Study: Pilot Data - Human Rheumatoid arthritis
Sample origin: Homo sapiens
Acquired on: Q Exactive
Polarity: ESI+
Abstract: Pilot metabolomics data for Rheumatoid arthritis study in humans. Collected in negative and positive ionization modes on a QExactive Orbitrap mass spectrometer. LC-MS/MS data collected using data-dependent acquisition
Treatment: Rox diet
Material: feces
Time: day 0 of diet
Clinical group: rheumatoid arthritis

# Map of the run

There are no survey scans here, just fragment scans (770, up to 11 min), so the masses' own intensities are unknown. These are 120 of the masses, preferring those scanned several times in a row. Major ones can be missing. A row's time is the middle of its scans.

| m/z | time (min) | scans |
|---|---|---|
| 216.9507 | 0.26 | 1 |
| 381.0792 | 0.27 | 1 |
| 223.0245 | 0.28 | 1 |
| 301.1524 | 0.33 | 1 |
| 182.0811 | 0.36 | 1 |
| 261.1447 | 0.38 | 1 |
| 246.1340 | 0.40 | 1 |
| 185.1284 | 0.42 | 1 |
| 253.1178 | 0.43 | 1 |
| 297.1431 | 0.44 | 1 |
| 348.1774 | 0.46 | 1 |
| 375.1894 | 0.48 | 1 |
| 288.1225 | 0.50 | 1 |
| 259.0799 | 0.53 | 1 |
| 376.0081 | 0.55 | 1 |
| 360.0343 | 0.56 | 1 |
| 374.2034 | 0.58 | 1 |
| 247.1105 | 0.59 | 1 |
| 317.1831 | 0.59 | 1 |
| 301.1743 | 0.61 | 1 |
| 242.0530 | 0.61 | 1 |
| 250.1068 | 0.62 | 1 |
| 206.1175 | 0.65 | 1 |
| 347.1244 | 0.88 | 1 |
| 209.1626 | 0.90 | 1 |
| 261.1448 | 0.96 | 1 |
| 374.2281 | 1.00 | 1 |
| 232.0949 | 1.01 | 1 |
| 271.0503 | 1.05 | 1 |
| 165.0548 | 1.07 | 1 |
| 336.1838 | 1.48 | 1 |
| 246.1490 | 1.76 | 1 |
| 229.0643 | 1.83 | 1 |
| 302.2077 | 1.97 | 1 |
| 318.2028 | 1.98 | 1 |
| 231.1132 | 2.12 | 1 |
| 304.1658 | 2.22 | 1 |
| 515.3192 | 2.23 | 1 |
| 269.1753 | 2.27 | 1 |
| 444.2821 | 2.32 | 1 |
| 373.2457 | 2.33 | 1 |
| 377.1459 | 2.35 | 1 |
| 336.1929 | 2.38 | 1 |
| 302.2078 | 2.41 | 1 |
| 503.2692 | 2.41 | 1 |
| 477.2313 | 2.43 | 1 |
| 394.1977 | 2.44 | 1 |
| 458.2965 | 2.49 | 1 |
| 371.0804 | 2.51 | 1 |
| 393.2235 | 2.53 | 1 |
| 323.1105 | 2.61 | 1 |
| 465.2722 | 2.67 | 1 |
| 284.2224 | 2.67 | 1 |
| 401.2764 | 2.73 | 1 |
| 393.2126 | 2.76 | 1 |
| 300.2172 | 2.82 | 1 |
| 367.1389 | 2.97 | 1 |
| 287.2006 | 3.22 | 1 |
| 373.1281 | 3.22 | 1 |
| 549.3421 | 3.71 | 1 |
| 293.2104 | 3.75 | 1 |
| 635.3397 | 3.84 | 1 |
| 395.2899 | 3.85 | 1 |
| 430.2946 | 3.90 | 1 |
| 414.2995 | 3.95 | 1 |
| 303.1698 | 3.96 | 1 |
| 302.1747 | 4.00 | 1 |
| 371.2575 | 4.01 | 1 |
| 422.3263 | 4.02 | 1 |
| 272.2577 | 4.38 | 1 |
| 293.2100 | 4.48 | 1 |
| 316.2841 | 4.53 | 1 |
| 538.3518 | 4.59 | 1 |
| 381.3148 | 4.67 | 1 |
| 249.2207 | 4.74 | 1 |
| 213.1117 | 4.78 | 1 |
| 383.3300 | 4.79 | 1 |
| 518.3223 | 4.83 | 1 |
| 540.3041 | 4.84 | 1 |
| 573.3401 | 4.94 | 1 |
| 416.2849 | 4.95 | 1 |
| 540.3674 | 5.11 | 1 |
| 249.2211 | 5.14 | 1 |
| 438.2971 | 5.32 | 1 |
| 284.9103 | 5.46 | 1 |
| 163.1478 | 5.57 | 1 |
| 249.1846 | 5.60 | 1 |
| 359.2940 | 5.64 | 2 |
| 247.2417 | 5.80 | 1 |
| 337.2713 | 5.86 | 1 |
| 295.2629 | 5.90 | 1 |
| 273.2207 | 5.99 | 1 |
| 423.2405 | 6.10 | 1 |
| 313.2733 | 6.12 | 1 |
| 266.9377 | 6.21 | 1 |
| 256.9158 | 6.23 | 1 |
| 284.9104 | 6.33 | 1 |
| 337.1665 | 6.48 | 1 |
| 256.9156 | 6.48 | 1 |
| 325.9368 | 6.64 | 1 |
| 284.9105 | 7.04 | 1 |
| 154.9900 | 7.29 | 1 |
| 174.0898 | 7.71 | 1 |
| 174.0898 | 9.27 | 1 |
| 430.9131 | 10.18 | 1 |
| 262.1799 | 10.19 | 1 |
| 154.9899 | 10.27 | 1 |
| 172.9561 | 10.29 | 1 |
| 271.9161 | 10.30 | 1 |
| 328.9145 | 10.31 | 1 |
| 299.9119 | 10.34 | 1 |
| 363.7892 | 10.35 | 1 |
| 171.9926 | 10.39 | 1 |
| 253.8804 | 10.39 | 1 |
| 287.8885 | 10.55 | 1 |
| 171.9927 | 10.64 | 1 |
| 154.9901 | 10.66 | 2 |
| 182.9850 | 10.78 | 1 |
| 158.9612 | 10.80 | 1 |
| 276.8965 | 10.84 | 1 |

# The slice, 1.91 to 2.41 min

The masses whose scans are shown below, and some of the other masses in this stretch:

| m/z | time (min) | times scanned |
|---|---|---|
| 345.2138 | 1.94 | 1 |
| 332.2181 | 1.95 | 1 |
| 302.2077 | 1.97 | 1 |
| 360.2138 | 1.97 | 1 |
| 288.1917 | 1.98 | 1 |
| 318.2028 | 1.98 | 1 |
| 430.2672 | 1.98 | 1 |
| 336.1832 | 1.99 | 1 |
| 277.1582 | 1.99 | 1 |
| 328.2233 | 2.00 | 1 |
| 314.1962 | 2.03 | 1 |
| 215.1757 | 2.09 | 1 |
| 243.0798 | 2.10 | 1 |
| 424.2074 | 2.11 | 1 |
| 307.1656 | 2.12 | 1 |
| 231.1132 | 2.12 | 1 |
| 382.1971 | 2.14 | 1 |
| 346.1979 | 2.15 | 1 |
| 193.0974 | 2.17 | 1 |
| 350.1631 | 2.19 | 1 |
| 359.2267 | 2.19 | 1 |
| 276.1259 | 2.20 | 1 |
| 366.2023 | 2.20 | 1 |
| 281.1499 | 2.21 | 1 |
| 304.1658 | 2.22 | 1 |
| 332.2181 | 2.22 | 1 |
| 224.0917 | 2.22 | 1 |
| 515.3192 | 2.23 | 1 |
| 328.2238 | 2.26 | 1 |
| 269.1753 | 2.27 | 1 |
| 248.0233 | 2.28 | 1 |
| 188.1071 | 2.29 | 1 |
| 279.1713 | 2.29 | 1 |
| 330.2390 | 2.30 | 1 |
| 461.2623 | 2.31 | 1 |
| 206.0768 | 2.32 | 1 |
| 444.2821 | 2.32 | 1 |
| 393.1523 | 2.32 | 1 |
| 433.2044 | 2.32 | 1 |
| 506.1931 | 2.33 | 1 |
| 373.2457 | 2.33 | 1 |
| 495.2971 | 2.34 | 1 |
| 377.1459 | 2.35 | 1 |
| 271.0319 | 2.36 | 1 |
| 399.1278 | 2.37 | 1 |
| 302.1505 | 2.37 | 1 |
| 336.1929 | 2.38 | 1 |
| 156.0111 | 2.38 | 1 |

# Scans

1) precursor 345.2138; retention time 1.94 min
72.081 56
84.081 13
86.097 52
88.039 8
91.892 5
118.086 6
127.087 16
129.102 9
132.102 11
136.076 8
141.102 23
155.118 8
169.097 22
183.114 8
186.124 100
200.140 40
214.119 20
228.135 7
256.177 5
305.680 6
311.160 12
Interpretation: C15H29N4O5+; most likely C15H28N4O5 as [M+H]+. No structure assigned.
Peak formulas, by exact mass: 228.135 C10H18N3O3+ (C5H11NO2 lost); 214.119 C9H16N3O3+ (C6H13NO2 lost); 200.140 C9H18N3O2+ (C6H11NO3 lost); 186.124 C8H16N3O2+ (C7H13NO3 lost); 169.097 C8H13N2O2+ (C7H16N2O3 lost); 155.118 C8H15N2O+ (C7H14N2O4 lost); 141.102 C7H13N2O+; 136.076 C8H10NO+; 132.102 C6H14NO2+; 129.102 C6H13N2O+; 127.087 C6H11N2O+; 118.086 C5H12NO2+; 88.039 C3H6NO2+; 86.097 C5H12N+; 84.081 C5H10N+; 72.081 C4H10N+
Chance of each structure for C15H28N4O5 [M+H]+: Asn-Val-Ile, CCC(C)C(NC(=O)C(NC(=O)C(N)CC(N)=O)C(C)C)C(=O)O: 0.11; Asn-Val-Leu, CC(C)CC(NC(=O)C(NC(=O)C(N)CC(N)=O)C(C)C)C(=O)O: 0.05; none of these: 0.84

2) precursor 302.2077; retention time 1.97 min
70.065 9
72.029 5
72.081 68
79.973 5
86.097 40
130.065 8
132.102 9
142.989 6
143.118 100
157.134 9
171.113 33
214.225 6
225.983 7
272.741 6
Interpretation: C14H28N3O4+; most likely C14H27N3O4 as [M+H]+. No structure assigned.
Peak formulas, by exact mass: 171.113 C8H15N2O2+ (C6H13NO2 lost); 157.134 C8H17N2O+ (C6H11NO3 lost); 143.118 C7H15N2O+ (C7H13NO3 lost); 132.102 C6H14NO2+ (C8H14N2O2 lost); 130.065 C9H8N+; 86.097 C5H12N+; 72.081 C4H10N+; 70.065 C4H8N+
Chance of each structure for C14H27N3O4 [M+H]+: Ala-Val-Ile, CCC(C)C(NC(=O)C(NC(=O)C(C)N)C(C)C)C(=O)O: 0.17; Ala-Val-Leu, CC(C)CC(NC(=O)C(NC(=O)C(C)N)C(C)C)C(=O)O: 0.12; none of these: 0.71

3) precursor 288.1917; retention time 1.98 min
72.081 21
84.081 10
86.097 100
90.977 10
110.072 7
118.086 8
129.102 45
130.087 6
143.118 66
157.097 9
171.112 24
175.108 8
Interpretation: C13H26N3O4+; most likely C13H25N3O4 as [M+H]+. No structure assigned.
Peak formulas, by exact mass: 175.108 C7H15N2O3+ (C6H11NO lost); 171.112 C8H15N2O2+ (C5H11NO2 lost); 157.097 C7H13N2O2+ (C6H13NO2 lost); 143.118 C7H15N2O+ (C6H11NO3 lost); 130.087 C6H12NO2+ (C7H14N2O2 lost); 129.102 C6H13N2O+ (C7H13NO3 lost); 118.086 C5H12NO2+ (C8H14N2O2 lost); 110.072 C5H8N3+ (C8H18O4 lost); 86.097 C5H12N+; 84.081 C5H10N+; 72.081 C4H10N+
Chance of each structure for C13H25N3O4 [M+H]+: Gly-Ile-Val, CCC(C)C(NC(=O)CN)C(=O)NC(C(=O)O)C(C)C: 0.23; Gly-Leu-Val, CC(C)CC(NC(=O)CN)C(=O)NC(C(=O)O)C(C)C: 0.07; none of these: 0.70

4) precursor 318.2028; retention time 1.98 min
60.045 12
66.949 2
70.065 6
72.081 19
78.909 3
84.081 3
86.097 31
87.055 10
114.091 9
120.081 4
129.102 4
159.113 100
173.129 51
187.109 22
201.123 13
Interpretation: C14H28N3O5+; most likely C14H27N3O5 as [M+H]+. No structure assigned. Class: Carboxylic acids and derivatives.
Peak formulas, by exact mass: 201.123 C9H17N2O3+ (C5H11NO2 lost); 187.109 C8H15N2O3+ (C6H13NO2 lost); 173.129 C8H17N2O2+ (C6H11NO3 lost); 159.113 C7H15N2O2+ (C7H13NO3 lost); 129.102 C6H13N2O+ (C8H15NO4 lost); 120.081 C8H10N+; 114.091 C6H12NO+; 87.055 C3H7N2O+; 86.097 C5H12N+; 72.081 C4H10N+; 70.065 C4H8N+; 60.045 C2H6NO+
Chance of each structure for C14H27N3O5 [M+H]+: Ser-Val-Leu, CC(C)CC(NC(=O)C(NC(=O)C(N)CO)C(C)C)C(=O)O: 0.14; Ser-Val-Ile, CCC(C)C(NC(=O)C(NC(=O)C(N)CO)C(C)C)C(=O)O: 0.12; none of these: 0.74

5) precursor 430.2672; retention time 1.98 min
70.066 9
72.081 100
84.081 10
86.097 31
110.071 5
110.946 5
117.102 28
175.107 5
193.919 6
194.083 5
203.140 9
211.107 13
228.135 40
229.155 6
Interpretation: Fragments with one fitting formula: 117.102 C5H13N2O+, 110.071 C5H8N3+, 86.097 C5H12N+, 84.081 C5H10N+, 72.081 C4H10N+, 70.066 C4H8N+. Tentative formulas, best first: C22H37N3NaO4+, score 0.13.

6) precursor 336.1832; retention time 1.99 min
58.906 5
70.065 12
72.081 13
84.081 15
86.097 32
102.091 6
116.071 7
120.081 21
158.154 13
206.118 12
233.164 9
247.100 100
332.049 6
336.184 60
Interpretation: Likely Hydroxychloroquine, CCN(CCO)CCCC(C)Nc1ccnc2cc(Cl)ccc12 (C18H26ClN3O, [M+H]+). Class: Quinolines and derivatives. A better scan would help confirm this.
Peak formulas, by exact mass: 336.184 C18H27ClN3O+ precursor; 247.100 C14H16ClN2+ (C4H11NO lost); 233.164 C14H21N2O+ (C4H6ClN lost); 158.154 C9H20NO+ (C9H7ClN2 lost); 120.081 C8H10N+; 102.091 C5H12NO+; 86.097 C5H12N+; 84.081 C5H10N+; 72.081 C4H10N+; 70.065 C4H8N+
Chance of each structure for C18H26ClN3O [M+H]+: Hydroxychloroquine, CCN(CCO)CCCC(C)Nc1ccnc2cc(Cl)ccc12: 0.81; none of these: 0.19

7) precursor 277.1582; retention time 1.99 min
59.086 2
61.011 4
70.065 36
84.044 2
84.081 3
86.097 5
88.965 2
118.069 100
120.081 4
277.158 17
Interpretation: C12H25N2O3S+; most likely C12H24N2O3S as [M+H]+. No structure assigned. Class: Carboxylic acids and derivatives.
Peak formulas, by exact mass: 277.158 C12H25N2O3S+ precursor; 120.081 C8H10N+; 118.069 C5H12NS+ (C7H13NO3 lost); 86.097 C5H12N+ (C7H13NO3S lost); 70.065 C4H8N+

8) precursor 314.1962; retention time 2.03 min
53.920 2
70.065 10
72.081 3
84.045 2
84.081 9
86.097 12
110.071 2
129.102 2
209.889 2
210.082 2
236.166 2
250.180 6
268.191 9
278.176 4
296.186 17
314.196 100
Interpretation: The ion is C16H28NO5+.
Peak formulas, by exact mass: 314.196 C16H28NO5+ precursor; 296.186 C16H26NO4+ (H2O lost); 278.176 C16H24NO3+ (2 H2O lost); 268.191 C15H26NO3+ (CH2O2 lost); 250.180 C15H24NO2+ (CH2O2 + H2O lost); 86.097 C5H12N+; 84.081 C5H10N+; 84.045 C4H6NO+; 72.081 C4H10N+; 70.065 C4H8N+

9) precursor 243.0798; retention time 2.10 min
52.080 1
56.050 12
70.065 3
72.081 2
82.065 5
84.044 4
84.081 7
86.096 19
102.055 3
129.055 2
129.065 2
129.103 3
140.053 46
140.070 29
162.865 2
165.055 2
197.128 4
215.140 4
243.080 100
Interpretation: Level 4: C10H14N2O3S | [M+H]+.
Peak formulas, by exact mass: 243.080 C10H15N2O3S+ precursor; 165.055 C9H9O3+ (CH6N2S lost); 140.070 C7H10NO2+ (C3H5NOS lost); 140.053 C7H10NS+ (C3H5NO3 lost); 129.103 C6H13N2O+ (C4H2O2S lost); 129.065 C5H9N2O2+ (C5H6OS lost); 129.055 C6H9O3+ (C4H6N2S lost); 102.055 C4H8NO2+ (C6H7NOS lost); 86.096 C5H12N+ (C5H3NO3S lost); 84.081 C5H10N+ (C5H5NO3S lost); 84.044 C4H6NO+ (C6H9NO2S lost); 82.065 C5H8N+ (C5H7NO3S lost); 72.081 C4H10N+ (C6H5NO3S lost); 70.065 C4H8N+ (C6H7NO3S lost); 56.050 C3H6N+ (C7H9NO3S lost)

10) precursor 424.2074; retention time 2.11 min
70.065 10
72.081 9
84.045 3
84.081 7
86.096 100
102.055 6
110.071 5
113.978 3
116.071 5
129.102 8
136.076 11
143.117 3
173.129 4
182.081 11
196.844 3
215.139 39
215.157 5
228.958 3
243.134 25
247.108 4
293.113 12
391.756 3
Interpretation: Tentatively Glu-Leu-Tyr, CC(C)CC(NC(=O)C(N)CCC(=O)O)C(=O)NC(Cc1ccc(O)cc1)C(=O)O or a related isomer (C20H29N3O7, [M+H]+). Class: Polypeptides.
Peak formulas, by exact mass: 293.113 C14H17N2O5+ (C6H13NO2 lost); 247.108 C13H15N2O3+ (C7H15NO4 lost); 243.134 C11H19N2O4+ (C9H11NO3 lost); 215.139 C10H19N2O3+; 182.081 C9H12NO3+; 136.076 C8H10NO+; 129.102 C6H13N2O+; 116.071 C5H10NO2+; 110.071 C5H8N3+; 102.055 C4H8NO2+; 86.096 C5H12N+; 84.081 C5H10N+; 72.081 C4H10N+; 70.065 C4H8N+
Chance of each structure for C20H29N3O7 [M+H]+: Glu-Leu-Tyr, CC(C)CC(NC(=O)C(N)CCC(=O)O)C(=O)NC(Cc1ccc(O)cc1)C(=O)O: 0.07; Leu-Glu-Tyr, CC(C)CC(N)C(=O)NC(CCC(=O)O)C(=O)NC(Cc1ccc(O)cc1)C(=O)O: 0.05; Glu-Ile-Tyr, CCC(C)C(NC(=O)C(N)CCC(=O)O)C(=O)NC(Cc1ccc(O)cc1)C(=O)O: 0.04; Ile-Glu-Tyr, CCC(C)C(N)C(=O)NC(CCC(=O)O)C(=O)NC(Cc1ccc(O)cc1)C(=O)O: 0.03; none of these: 0.81

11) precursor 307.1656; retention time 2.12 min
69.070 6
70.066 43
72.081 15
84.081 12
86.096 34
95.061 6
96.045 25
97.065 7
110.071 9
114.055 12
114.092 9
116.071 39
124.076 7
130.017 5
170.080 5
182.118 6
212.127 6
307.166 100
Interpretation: The ion is C16H23N2O4+. Class: Carboxylic acids and derivatives.
Peak formulas, by exact mass: 307.166 C16H23N2O4+ precursor; 212.127 C11H18NO3+ (C5H5NO lost); 182.118 C10H16NO2+ (C6H7NO2 lost); 124.076 C7H10NO+ (C9H13NO3 lost); 116.071 C5H10NO2+ (C11H13NO2 lost); 114.092 C6H12NO+ (C10H11NO3 lost); 114.055 C5H8NO2+ (C11H15NO2 lost); 97.065 C6H9O+; 96.045 C5H6NO+; 95.061 C5H7N2+; 86.096 C5H12N+; 84.081 C5H10N+; 72.081 C4H10N+; 70.066 C4H8N+; 69.070 C5H9+

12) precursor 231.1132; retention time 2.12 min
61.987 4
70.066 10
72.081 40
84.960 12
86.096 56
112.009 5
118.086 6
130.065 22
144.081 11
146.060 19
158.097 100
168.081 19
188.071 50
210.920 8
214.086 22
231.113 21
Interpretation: Level 3: C13H14N2O2 | [M+H]+ | Tetrahydroharman-3-carboxylic acid or isomer | CC1NC(C(=O)O)Cc2c1[nH]c1ccccc21. Belongs to Harmala alkaloids.
Peak formulas, by exact mass: 231.113 C13H15N2O2+ precursor; 214.086 C13H12NO2+ (NH3 lost); 188.071 C11H10NO2+ (C2H5N lost); 168.081 C12H10N+ (CH5NO2 lost); 158.097 C11H12N+ (C2H3NO2 lost); 146.060 C9H8NO+ (C4H7NO lost); 144.081 C10H10N+ (C3H5NO2 lost); 130.065 C9H8N+ (C4H7NO2 lost)

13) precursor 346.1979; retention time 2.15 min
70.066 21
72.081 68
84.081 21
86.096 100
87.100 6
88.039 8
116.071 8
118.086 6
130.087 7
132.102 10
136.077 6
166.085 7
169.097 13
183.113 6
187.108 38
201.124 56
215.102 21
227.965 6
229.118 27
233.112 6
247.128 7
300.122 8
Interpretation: C15H28N3O6+; most likely C15H27N3O6 as [M+H]+. No structure assigned. Class: Polypeptides.
Peak formulas, by exact mass: 247.128 C10H19N2O5+ (C5H9NO lost); 229.118 C10H17N2O4+ (C5H11NO2 lost); 215.102 C9H15N2O4+ (C6H13NO2 lost); 201.124 C9H17N2O3+ (C6H11NO3 lost); 187.108 C8H15N2O3+ (C7H13NO3 lost); 183.113 C9H15N2O2+ (C6H13NO4 lost); 169.097 C8H13N2O2+ (C7H15NO4 lost); 166.085 C9H12NO2+ (C6H16N2O4 lost); 136.077 C8H10NO+; 132.102 C6H14NO2+; 130.087 C6H12NO2+; 118.086 C5H12NO2+; 116.071 C5H10NO2+; 88.039 C3H6NO2+; 86.096 C5H12N+; 84.081 C5H10N+; 72.081 C4H10N+; 70.066 C4H8N+
Chance of each structure for C15H27N3O6 [M+H]+: Ile-Asp-Val, CCC(C)C(N)C(=O)NC(CC(=O)O)C(=O)NC(C(=O)O)C(C)C: 0.48; Leu-Asp-Val, CC(C)CC(N)C(=O)NC(CC(=O)O)C(=O)NC(C(=O)O)C(C)C: 0.17; none of these: 0.35

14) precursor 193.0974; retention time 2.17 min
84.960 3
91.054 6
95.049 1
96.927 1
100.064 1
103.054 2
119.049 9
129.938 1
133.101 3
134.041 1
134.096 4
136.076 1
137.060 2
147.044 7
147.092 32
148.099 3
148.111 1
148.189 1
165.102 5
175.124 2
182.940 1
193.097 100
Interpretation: Best ion formula, uncertain: C10H13N2O2+.
Peak formulas, by exact mass: 193.097 C10H13N2O2+ precursor; 165.102 C9H13N2O+ (CO lost); 148.099 C9H12N2+•; 147.092 C9H11N2+ (CH2O2 lost); 147.044 C9H7O2+ (CH6N2 lost); 137.060 C8H9O2+ (C2H4N2 lost); 136.076 C8H10NO+ (C2H3NO lost); 134.096 C9H12N+ (CHNO2 lost); 119.049 C8H7O+ (C2H6N2O lost); 103.054 C8H7+ (C2H6N2O2 lost); 91.054 C7H7+ (C3H6N2O2 lost)
Chance of each structure for C10H12N2O2 [M+H]+: 1-pyridin-3-ylpyrrolidine-2-carboxylic acid, O=C(O)C1CCCN1c1cccnc1: 0.11; none of these: 0.89

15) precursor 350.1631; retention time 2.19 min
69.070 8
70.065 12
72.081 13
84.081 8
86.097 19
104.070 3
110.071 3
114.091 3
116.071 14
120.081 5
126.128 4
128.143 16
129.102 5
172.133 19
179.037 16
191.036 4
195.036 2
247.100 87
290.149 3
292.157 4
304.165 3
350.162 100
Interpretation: C18H25ClN3O2+; most likely C18H24ClN3O2 as [M+H]+. No structure assigned. Class: Quinolines and derivatives.
Peak formulas, by exact mass: 350.162 C18H25ClN3O2+ precursor; 292.157 C16H23ClN3+ (C2H2O2 lost); 247.100 C14H16ClN2+ (C4H9NO2 lost); 191.036 C10H8ClN2+ (C8H17NO2 lost); 179.037 C9H8ClN2+ (C9H17NO2 lost); 172.133 C9H18NO2+ (C9H7ClN2 lost); 129.102 C6H13N2O+; 128.143 C8H18N+; 126.128 C8H16N+; 120.081 C8H10N+; 116.071 C5H10NO2+; 86.097 C5H12N+; 84.081 C5H10N+; 72.081 C4H10N+; 70.065 C4H8N+; 69.070 C5H9+
Chance of each structure for C18H24ClN3O2 [M+H]+: CCN(CCCC(C)Nc1ccnc2cc(Cl)ccc12)CC(=O)O (in silico): 0.19; none of these: 0.81

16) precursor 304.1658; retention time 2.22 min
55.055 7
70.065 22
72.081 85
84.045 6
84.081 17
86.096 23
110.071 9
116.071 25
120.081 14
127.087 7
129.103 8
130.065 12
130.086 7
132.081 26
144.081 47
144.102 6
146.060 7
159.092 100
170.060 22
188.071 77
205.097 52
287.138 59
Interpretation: Formula C16H21N3O3, ion [M+H]+. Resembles Val-trp (CC(C)C(N)C(=O)NC(Cc1c[nH]c2ccccc12)C(=O)O) but not peak for peak; possibly an isomer. Belongs to Carboxylic acids and derivatives.
Peak formulas, by exact mass: 287.138 C16H19N2O3+ (NH3 lost); 205.097 C11H13N2O2+ (C5H9NO lost); 188.071 C11H10NO2+ (C5H12N2O lost); 170.060 C11H8NO+ (C5H14N2O2 lost); 159.092 C10H11N2+ (C6H11NO3 lost); 146.060 C9H8NO+ (C7H14N2O2 lost); 144.102 C7H14NO2+ (C9H8N2O lost); 144.081 C10H10N+ (C6H12N2O3 lost); 132.081 C9H10N+ (C7H12N2O3 lost); 130.086 C6H12NO2+ (C10H10N2O lost); 130.065 C9H8N+ (C7H14N2O3 lost); 129.103 C6H13N2O+ (C10H9NO2 lost); 127.087 C6H11N2O+ (C10H11NO2 lost); 120.081 C8H10N+ (C8H12N2O3 lost); 116.071 C5H10NO2+ (C11H12N2O lost); 110.071 C5H8N3+ (C11H14O3 lost); 86.096 C5H12N+; 84.081 C5H10N+; 84.045 C4H6NO+; 72.081 C4H10N+; 70.065 C4H8N+; 55.055 C4H7+

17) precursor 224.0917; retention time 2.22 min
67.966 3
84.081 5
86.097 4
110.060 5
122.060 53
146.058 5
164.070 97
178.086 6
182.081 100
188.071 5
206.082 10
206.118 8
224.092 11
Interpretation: C11H14NO4+; most likely C11H13NO4 as [M+H]+. No structure assigned. Class: Phenylpropanoic acids.
Peak formulas, by exact mass: 224.092 C11H14NO4+ precursor; 206.082 C11H12NO3+ (H2O lost); 188.071 C11H10NO2+ (2 H2O lost); 182.081 C9H12NO3+ (C2H2O lost); 178.086 C10H12NO2+ (CH2O2 lost); 164.070 C9H10NO2+ (C2H4O2 lost); 122.060 C7H8NO+ (C4H6O3 lost); 110.060 C6H8NO+ (C5H6O3 lost); 84.081 C5H10N+ (C6H4O4 lost)
Chance of each structure for C11H13NO4 [M+H]+: 3-(3-acetamido-4-hydroxyphenyl)propanoic acid, CC(=O)Nc1cc(CCC(=O)O)ccc1O: 0.26; none of these: 0.74

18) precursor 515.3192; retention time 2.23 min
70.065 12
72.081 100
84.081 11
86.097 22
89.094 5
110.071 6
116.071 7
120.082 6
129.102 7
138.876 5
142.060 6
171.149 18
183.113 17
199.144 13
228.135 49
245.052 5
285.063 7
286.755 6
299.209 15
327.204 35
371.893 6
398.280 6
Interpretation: C23H43N6O7+; most likely C23H42N6O7 as [M+H]+. No structure assigned. Class: Carboxylic acids and derivatives.
Peak formulas, by exact mass: 327.204 C15H27N4O4+ (C8H16N2O3 lost); 299.209 C14H27N4O3+; 245.052 C7H9N4O6+; 228.135 C10H18N3O3+; 199.144 C10H19N2O2+; 183.113 C9H15N2O2+; 171.149 C9H19N2O+; 129.102 C6H13N2O+; 120.082 C8H10N+; 116.071 C5H10NO2+; 110.071 C5H8N3+; 86.097 C5H12N+; 84.081 C5H10N+; 72.081 C4H10N+; 70.065 C4H8N+
Chance of each structure for C23H42N6O7 [M+H]+: CC(NC(=O)C(NC(=O)C(C)NC(=O)CNC(=O)C(NC(=O)C(N)C(C)C)C(C)C)C(C)C)C(=O)O (in silico): 0.13; none of these: 0.87

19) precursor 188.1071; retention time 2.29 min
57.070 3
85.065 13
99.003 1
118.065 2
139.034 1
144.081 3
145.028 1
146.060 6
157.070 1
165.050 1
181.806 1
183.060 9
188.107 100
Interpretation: C12H14NO+; most likely C12H13NO as [M+H]+. No structure assigned.
Peak formulas, by exact mass: 188.107 C12H14NO+ precursor; 146.060 C9H8NO+ (C3H6 lost); 144.081 C10H10N+ (C2H4O lost); 118.065 C8H8N+ (C4H6O lost); 85.065 C5H9O+ (C7H5N lost); 57.070 C4H9+ (C8H5NO lost)

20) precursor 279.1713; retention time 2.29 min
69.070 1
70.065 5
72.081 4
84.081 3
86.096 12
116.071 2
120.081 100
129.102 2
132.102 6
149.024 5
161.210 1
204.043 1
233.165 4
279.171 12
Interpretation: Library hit: H-Phe-Leu-OH; C15H22N2O3; [M+H]+; c1cccc(CC(N)C(=O)NC(CC(C)C)C(=O)O)c1. The isomer Phenylalanylisoleucine (CCC(C)C(NC(=O)C(N)Cc1ccccc1)C(=O)O) fits about as well. (Organic acids and derivatives / Carboxylic acids and derivatives).
Peak formulas, by exact mass: 279.171 C15H23N2O3+ precursor; 233.165 C14H21N2O+ (CH2O2 lost); 132.102 C6H14NO2+ (C9H9NO lost); 129.102 C6H13N2O+ (C9H10O2 lost); 120.081 C8H10N+ (C7H13NO3 lost); 86.096 C5H12N+ (C10H11NO3 lost); 84.081 C5H10N+ (C10H13NO3 lost); 72.081 C4H10N+; 70.065 C4H8N+

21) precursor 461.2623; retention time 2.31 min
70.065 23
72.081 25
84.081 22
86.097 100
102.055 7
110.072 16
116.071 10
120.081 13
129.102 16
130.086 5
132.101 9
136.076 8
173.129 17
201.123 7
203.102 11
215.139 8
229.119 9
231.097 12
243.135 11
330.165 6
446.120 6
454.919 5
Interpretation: C20H37N4O8+; most likely C20H36N4O8 as [M+H]+. No structure assigned.
Peak formulas, by exact mass: 330.165 C14H24N3O6+ (C6H13NO2 lost); 243.135 C11H19N2O4+; 231.097 C9H15N2O5+; 229.119 C10H17N2O4+; 215.139 C10H19N2O3+; 203.102 C8H15N2O4+; 201.123 C9H17N2O3+; 173.129 C8H17N2O2+; 136.076 C8H10NO+; 132.101 C6H14NO2+; 130.086 C6H12NO2+; 129.102 C6H13N2O+; 120.081 C8H10N+; 116.071 C5H10NO2+; 110.072 C5H8N3+; 102.055 C4H8NO2+; 86.097 C5H12N+; 84.081 C5H10N+; 72.081 C4H10N+; 70.065 C4H8N+

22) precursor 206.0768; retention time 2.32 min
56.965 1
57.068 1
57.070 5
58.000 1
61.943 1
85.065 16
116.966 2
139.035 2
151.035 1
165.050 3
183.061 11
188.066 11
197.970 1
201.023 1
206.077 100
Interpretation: Precursor loses H2O to 188.066.

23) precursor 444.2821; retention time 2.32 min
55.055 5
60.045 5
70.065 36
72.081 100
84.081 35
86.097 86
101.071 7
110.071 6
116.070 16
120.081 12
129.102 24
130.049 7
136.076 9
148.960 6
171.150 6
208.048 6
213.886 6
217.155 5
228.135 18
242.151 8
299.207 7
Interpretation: C20H38N5O6+; most likely C20H37N5O6 as [M+H]+. No structure assigned.
Peak formulas, by exact mass: 299.207 C14H27N4O3+ (C6H11NO3 lost); 242.151 C11H20N3O3+; 228.135 C10H18N3O3+; 217.155 C10H21N2O3+; 171.150 C9H19N2O+; 136.076 C8H10NO+; 129.102 C6H13N2O+; 120.081 C8H10N+; 116.070 C5H10NO2+; 110.071 C5H8N3+; 101.071 C4H9N2O+; 86.097 C5H12N+; 84.081 C5H10N+; 72.081 C4H10N+; 70.065 C4H8N+; 60.045 C2H6NO+; 55.055 C4H7+

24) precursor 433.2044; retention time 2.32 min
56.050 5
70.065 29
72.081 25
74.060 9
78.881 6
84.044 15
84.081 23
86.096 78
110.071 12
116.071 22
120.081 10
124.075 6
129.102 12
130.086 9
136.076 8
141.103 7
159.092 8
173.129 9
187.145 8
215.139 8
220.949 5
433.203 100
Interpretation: Best ion formula, uncertain: C19H30N4NaO6+. Another ion of the same compound would help confirm this.
Peak formulas, by exact mass: 433.203 C19H30N4NaO6+ precursor; 215.139 C10H19N2O3+; 173.129 C8H17N2O2+; 159.092 C10H11N2+; 141.103 C7H13N2O+; 136.076 C8H10NO+; 130.086 C6H12NO2+; 129.102 C6H13N2O+; 124.075 C7H10NO+; 120.081 C8H10N+; 116.071 C5H10NO2+; 110.071 C5H8N3+; 86.096 C5H12N+; 84.081 C5H10N+; 84.044 C4H6NO+; 74.060 C3H8NO+; 72.081 C4H10N+; 70.065 C4H8N+; 56.050 C3H6N+

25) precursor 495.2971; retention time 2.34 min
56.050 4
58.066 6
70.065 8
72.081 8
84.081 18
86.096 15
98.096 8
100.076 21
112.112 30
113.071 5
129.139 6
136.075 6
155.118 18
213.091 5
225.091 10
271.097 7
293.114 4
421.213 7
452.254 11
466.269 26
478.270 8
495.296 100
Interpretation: C28H39N4O4+; most likely C28H38N4O4 as [M+H]+. No structure assigned. Class: Macrolactams.
Peak formulas, by exact mass: 495.296 C28H39N4O4+ precursor; 478.270 C28H36N3O4+ (NH3 lost); 466.269 C27H36N3O4+ (CH3N lost); 452.254 C26H34N3O4+ (C2H5N lost); 421.213 C25H29N2O4+ (C3H10N2 lost); 225.091 C15H13O2+; 213.091 C14H13O2+; 155.118 C8H15N2O+; 136.075 C8H10NO+; 129.139 C7H17N2+; 113.071 C5H9N2O+; 112.112 C7H14N+; 100.076 C5H10NO+; 98.096 C6H12N+; 86.096 C5H12N+; 84.081 C5H10N+; 72.081 C4H10N+; 70.065 C4H8N+; 58.066 C3H8N+; 56.050 C3H6N+
Chance of each structure for C28H38N4O4 [M+H]+: O=C1CC2NCCCNCCCCN(CCCN1)C(=O)CCc1ccc(O)c(c1)Oc1ccc2cc1 (in silico): 0.17; O=C1CC2NCCCNCCCCN(CCCN1)C(=O)C(Cc1ccc(O)cc1)c1cc2ccc1O (in silico): 0.03; none of these: 0.80

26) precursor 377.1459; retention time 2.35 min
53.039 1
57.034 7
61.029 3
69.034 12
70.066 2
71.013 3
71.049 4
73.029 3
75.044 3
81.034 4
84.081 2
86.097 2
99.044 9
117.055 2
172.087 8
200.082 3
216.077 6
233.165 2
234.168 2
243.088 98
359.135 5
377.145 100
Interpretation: [M+H]+, C17H20N4O6, Cc1cc2nc3c(=O)[nH]c(=O)nc-3n(CC(O)C(O)C(O)CO)c2cc1C, Riboflavin [level 2]. Belongs to Organoheterocyclic compounds / Pteridines and derivatives.
Peak formulas, by exact mass: 377.145 C17H21N4O6+ precursor; 359.135 C17H19N4O5+ (H2O lost); 243.088 C12H11N4O2+ (C5H10O4 lost); 216.077 C11H10N3O2+ (C6H11NO4 lost); 200.082 C11H10N3O+ (C6H11NO5 lost); 172.087 C10H10N3+; 117.055 C5H9O3+; 99.044 C5H7O2+; 81.034 C5H5O+; 75.044 C3H7O2+; 73.029 C3H5O2+; 71.049 C4H7O+; 71.013 C3H3O2+; 69.034 C4H5O+; 61.029 C2H5O2+; 57.034 C3H5O+; 53.039 C4H5+

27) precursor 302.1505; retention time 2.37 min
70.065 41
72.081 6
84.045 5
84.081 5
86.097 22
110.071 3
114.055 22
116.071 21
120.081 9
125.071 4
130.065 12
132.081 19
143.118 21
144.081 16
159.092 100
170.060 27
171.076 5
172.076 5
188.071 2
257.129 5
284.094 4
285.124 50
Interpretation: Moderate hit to trp-pro, c1cccc2c(CC(N)C(=O)N3CCCC3C(=O)O)c[nH]c12; C16H19N3O3 as [M+H]+. The formula is firmer than the structure. Compound class: Organic acids and derivatives / Carboxylic acids and derivatives.
Peak formulas, by exact mass: 285.124 C16H17N2O3+ (NH3 lost); 257.129 C15H17N2O2+ (CH3NO lost); 170.060 C11H8NO+ (C5H12N2O2 lost); 159.092 C10H11N2+ (C6H9NO3 lost); 144.081 C10H10N+ (C6H10N2O3 lost); 132.081 C9H10N+ (C7H10N2O3 lost)

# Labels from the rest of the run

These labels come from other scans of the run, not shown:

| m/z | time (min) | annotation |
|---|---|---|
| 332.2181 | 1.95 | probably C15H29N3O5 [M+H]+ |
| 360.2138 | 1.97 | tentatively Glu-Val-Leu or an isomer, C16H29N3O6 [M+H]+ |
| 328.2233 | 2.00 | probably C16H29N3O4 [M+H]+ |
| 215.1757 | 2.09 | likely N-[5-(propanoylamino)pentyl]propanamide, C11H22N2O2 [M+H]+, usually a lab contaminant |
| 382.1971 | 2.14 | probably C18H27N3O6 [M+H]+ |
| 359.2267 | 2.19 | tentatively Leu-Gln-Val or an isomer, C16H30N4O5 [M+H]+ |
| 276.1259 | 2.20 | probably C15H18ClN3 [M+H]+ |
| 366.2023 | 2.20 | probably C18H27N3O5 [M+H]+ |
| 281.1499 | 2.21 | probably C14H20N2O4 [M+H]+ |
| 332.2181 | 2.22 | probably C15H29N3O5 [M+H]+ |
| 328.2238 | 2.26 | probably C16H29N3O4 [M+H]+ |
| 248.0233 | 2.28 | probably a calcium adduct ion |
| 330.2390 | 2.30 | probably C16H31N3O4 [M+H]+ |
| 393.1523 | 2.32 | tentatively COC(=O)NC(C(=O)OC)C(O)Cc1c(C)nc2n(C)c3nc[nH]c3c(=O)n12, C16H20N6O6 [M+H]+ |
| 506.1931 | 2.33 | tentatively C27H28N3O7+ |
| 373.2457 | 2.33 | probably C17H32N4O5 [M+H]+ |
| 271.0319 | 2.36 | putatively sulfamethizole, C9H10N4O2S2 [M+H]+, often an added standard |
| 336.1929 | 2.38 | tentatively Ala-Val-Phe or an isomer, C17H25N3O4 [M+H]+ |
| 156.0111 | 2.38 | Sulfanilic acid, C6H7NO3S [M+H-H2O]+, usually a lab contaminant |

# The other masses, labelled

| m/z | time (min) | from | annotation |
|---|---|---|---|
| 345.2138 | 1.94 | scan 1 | probably C15H28N4O5 [M+H]+ |
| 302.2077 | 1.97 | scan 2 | probably C14H27N3O4 [M+H]+ |
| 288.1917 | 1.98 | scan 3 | probably C13H25N3O4 [M+H]+ |
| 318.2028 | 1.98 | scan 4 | probably C14H27N3O5 [M+H]+ |
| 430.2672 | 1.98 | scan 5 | unknown |
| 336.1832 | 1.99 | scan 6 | likely Hydroxychloroquine, C18H26ClN3O [M+H]+ |
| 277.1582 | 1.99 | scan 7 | probably C12H24N2O3S [M+H]+ |
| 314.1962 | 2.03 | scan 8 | C16H28NO5+ |
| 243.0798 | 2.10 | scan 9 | probably C10H14N2O3S [M+H]+ |
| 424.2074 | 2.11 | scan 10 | tentatively Glu-Leu-Tyr or an isomer, C20H29N3O7 [M+H]+ |
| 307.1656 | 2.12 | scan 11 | C16H23N2O4+ |
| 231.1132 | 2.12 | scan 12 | tentatively Tetrahydroharman-3-carboxylic acid or an isomer, C13H14N2O2 [M+H]+ |
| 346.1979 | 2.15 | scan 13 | probably C15H27N3O6 [M+H]+ |
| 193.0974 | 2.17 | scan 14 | tentatively C10H13N2O2+ |
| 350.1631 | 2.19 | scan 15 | probably C18H24ClN3O2 [M+H]+ |
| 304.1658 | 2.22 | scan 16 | tentatively Val-trp or an isomer, C16H21N3O3 [M+H]+ |
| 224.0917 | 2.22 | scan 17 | probably C11H13NO4 [M+H]+ |
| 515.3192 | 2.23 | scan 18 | probably C23H42N6O7 [M+H]+ |
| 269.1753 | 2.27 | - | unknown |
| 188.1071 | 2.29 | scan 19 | probably C12H13NO [M+H]+ |
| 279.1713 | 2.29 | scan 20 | putatively H-Phe-Leu-OH or an isomer, C15H22N2O3 [M+H]+ |
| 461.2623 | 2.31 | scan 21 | probably C20H36N4O8 [M+H]+ |
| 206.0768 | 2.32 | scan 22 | unknown |
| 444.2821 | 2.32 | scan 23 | probably C20H37N5O6 [M+H]+ |
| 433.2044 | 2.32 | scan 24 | tentatively C19H30N4NaO6+ |
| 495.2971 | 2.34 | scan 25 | probably C28H38N4O4 [M+H]+ |
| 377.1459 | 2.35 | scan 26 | putatively Riboflavin, C17H20N4O6 [M+H]+ |
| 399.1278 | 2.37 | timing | probably [M+Na]+ of the molecule that gives 377.1459 (putatively Riboflavin) |
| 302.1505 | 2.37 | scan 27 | tentatively trp-pro or an isomer, C16H19N3O3 [M+H]+ |

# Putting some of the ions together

- At 2.35 min, 2 masses probably come from one molecule, putatively Riboflavin (C17H20N4O6): 377.1459 [M+H]+ and 399.1278 [M+Na]+.